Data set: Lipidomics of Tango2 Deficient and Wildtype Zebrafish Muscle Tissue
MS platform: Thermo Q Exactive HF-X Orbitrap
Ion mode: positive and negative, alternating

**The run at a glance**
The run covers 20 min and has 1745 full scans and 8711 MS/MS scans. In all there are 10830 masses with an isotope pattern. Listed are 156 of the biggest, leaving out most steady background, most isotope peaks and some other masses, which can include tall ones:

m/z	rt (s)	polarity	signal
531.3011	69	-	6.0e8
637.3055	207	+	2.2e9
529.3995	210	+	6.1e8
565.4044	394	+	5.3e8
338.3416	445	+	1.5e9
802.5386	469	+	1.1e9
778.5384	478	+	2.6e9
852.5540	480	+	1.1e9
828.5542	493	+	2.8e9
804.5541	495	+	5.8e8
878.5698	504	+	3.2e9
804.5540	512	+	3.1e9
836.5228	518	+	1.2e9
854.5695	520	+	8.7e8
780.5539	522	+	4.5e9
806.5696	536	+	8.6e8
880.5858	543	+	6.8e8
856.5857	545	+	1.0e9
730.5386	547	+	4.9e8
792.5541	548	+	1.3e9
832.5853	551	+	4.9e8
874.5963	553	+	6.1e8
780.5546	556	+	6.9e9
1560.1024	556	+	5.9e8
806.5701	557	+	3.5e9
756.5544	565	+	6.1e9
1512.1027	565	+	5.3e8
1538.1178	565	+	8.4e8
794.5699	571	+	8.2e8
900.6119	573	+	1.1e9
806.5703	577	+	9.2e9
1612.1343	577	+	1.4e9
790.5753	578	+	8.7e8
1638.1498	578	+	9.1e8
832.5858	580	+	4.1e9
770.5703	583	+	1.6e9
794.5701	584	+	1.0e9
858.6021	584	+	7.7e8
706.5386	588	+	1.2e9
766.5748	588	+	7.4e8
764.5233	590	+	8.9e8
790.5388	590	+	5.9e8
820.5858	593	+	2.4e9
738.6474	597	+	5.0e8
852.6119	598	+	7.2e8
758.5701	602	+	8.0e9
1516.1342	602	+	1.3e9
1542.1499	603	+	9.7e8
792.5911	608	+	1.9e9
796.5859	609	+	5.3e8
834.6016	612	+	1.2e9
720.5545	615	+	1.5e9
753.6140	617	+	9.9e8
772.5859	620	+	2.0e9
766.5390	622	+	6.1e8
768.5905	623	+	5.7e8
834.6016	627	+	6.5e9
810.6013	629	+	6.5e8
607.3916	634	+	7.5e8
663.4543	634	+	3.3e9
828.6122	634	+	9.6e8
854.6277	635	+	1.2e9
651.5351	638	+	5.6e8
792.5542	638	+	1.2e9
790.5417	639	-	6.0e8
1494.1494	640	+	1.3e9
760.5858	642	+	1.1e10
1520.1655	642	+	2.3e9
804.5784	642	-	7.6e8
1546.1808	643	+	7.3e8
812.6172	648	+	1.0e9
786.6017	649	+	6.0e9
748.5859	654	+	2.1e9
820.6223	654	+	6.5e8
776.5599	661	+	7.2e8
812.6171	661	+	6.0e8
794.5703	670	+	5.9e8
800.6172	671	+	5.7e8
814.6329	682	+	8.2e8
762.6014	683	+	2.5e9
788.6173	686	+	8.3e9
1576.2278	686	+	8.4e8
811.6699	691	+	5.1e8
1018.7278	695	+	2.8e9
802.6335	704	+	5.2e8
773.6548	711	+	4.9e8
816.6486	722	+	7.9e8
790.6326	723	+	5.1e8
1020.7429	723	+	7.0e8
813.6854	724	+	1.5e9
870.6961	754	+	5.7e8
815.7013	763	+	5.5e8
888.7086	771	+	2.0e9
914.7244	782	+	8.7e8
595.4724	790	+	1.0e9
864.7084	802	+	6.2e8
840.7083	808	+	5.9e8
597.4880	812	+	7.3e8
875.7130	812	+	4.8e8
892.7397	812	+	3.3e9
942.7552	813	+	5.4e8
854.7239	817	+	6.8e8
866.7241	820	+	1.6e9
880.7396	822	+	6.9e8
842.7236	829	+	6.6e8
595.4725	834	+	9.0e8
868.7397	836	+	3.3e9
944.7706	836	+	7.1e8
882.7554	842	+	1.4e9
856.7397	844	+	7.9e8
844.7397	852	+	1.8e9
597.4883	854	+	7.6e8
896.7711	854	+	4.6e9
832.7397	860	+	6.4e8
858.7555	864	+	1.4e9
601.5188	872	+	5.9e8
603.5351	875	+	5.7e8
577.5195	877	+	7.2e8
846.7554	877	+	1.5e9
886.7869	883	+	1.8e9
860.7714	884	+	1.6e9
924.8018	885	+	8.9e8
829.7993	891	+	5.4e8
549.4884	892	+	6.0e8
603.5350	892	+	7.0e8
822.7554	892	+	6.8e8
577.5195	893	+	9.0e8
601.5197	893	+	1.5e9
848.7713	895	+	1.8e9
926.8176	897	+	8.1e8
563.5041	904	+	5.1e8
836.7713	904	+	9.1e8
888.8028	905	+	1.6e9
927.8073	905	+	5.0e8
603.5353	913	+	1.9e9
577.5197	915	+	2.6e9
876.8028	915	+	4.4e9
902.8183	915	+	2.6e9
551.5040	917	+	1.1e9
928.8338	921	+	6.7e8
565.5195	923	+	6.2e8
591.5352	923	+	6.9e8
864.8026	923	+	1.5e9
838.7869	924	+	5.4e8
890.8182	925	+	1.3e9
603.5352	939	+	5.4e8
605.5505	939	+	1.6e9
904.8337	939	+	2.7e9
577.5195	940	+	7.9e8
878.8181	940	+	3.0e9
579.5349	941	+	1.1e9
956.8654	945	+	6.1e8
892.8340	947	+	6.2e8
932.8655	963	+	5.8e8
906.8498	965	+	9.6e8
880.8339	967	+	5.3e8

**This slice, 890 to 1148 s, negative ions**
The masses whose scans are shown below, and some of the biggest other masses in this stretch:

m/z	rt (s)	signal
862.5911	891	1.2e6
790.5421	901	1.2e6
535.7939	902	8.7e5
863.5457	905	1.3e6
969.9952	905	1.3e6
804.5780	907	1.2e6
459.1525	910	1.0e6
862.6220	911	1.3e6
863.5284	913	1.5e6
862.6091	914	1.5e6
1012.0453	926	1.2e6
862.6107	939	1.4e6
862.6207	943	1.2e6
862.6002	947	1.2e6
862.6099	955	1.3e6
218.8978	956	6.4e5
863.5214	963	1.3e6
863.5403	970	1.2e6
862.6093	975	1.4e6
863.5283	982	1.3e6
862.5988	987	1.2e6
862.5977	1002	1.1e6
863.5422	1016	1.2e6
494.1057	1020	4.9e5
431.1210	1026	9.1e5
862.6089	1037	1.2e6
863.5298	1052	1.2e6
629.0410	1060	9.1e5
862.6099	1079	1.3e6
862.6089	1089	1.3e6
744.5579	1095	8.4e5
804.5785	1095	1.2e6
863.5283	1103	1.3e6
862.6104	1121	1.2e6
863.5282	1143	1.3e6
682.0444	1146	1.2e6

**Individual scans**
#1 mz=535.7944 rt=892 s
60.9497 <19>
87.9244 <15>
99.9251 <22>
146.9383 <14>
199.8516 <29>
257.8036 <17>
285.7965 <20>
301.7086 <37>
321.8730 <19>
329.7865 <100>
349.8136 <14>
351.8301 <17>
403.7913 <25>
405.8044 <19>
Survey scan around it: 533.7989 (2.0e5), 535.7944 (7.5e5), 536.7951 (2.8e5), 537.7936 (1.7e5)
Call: Likely inorganic or metal-containing ion.

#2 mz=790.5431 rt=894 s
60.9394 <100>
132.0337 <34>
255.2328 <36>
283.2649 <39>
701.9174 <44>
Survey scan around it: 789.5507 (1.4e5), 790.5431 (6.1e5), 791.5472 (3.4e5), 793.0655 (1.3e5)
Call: Best ion formula, uncertain: C45H77NO8P-. A better scan would help confirm this. Much of the strong signal is not assigned to this ion.

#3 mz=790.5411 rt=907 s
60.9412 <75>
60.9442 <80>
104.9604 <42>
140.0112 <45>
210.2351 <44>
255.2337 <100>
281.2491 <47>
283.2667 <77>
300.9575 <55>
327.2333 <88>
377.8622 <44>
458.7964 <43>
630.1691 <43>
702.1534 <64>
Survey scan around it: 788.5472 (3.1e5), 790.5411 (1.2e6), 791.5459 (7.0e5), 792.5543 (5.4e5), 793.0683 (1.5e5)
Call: Lipid: PE 18:0_22:6 (C45H78NO8P, [M-H]-).
Annotated peaks:
- m/z 327.2333 C22H31O2-
- m/z 281.2491 C18H33O2-
- m/z 255.2337 C16H31O2-
- m/z 140.0112 C6H4O4-•

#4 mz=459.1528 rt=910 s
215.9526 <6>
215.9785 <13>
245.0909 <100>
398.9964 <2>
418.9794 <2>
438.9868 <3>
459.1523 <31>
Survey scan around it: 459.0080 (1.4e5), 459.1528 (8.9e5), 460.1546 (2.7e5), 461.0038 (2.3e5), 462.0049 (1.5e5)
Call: Candidate ion formulas, none certain: C21H23N4O8- 0.34. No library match.

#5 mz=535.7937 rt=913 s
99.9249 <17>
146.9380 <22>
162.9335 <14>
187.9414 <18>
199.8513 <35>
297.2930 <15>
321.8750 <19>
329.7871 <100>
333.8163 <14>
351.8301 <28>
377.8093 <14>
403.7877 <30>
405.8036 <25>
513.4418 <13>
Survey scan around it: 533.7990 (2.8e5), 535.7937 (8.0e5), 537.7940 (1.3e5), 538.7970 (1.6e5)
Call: Likely inorganic or metal-containing ion.

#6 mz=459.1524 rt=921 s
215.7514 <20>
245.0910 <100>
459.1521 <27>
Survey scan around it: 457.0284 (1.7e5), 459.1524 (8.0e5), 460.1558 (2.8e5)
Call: Candidate ion formulas, none certain: C21H23N4O8- 0.22. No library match.

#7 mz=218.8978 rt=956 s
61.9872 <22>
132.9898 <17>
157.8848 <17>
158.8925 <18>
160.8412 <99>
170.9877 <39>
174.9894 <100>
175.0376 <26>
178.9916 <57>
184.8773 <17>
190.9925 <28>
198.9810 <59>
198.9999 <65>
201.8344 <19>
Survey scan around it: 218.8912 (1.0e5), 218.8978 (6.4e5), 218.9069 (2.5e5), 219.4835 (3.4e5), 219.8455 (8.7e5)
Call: Likely inorganic or metal-containing ion. The spectrum may be mixed.

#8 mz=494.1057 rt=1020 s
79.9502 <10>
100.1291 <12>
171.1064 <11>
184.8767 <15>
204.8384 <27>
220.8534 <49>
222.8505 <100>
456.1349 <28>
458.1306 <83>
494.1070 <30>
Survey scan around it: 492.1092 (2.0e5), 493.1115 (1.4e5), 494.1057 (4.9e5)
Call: Likely inorganic or metal-containing ion.

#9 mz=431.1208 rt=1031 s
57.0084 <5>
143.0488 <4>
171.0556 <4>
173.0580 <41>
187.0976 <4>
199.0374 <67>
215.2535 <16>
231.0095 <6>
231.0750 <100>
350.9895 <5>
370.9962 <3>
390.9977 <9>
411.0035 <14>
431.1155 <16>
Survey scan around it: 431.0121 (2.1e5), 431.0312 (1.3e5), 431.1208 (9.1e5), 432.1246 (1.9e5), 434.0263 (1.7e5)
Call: By mass alone: 173.0580 C6H9N2O4-. Candidate ion formulas, none certain: C19H19N4O8- 0.16. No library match.

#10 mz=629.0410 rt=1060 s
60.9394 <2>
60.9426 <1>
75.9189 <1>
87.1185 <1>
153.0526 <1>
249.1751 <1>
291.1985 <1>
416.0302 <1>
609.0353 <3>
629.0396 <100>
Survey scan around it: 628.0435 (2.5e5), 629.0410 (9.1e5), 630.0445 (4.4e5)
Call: Neutral losses: HF to 609.0353. By mass alone: 87.1185 C6H15-. No formula scored well. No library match.

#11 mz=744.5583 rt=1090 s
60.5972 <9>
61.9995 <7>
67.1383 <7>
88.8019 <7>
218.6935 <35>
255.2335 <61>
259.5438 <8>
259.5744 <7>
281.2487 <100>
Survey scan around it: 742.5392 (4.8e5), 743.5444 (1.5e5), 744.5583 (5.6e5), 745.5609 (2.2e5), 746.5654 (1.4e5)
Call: Best ion formula, uncertain: C41H79NO8P-. This ion alone may not settle the call.

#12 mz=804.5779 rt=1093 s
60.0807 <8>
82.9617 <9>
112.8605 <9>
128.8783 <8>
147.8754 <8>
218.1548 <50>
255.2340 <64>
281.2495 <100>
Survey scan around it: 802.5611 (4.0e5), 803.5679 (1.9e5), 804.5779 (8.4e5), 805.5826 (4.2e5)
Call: [M+HCOO]- of PC 34:1, C42H82NO8P.
Annotated peaks:
- m/z 281.2495 C18H33O2-
- m/z 255.2340 C16H31O2-

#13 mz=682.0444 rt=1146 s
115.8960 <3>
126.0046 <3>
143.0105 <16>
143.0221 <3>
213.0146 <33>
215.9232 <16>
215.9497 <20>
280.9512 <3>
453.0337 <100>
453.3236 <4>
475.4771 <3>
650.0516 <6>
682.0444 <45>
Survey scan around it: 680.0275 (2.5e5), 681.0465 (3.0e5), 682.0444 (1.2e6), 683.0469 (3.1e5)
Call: No formula scored well. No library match.

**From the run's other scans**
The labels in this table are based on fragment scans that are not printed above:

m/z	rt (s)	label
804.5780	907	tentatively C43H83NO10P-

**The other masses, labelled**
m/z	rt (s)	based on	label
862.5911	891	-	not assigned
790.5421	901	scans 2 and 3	PE 18:0_22:6, C45H78NO8P [M-H]-
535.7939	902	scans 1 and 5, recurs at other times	probably an inorganic or metal-containing ion (perhaps background, or a peak's tail)
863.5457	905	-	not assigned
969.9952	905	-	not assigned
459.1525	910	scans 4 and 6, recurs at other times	not assigned (perhaps background, or a peak's tail)
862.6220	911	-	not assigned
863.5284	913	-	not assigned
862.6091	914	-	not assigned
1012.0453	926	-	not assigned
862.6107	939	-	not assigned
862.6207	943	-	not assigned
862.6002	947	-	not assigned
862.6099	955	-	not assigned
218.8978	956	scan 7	probably an inorganic or metal-containing ion
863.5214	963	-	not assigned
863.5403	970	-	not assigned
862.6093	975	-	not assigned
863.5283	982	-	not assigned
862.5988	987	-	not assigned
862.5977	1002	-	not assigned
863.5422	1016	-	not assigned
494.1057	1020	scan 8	probably an inorganic or metal-containing ion
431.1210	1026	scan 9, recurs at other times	not assigned (perhaps background, or a peak's tail)
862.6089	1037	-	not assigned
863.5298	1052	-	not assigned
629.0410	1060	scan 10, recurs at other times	not assigned (perhaps background, or a peak's tail)
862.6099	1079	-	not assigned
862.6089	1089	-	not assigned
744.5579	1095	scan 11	tentatively C41H79NO8P-
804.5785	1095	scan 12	PC 34:1, C42H82NO8P [M+HCOO]-
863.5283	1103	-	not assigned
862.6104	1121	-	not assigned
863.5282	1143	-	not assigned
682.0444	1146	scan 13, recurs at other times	not assigned (perhaps background, or a peak's tail)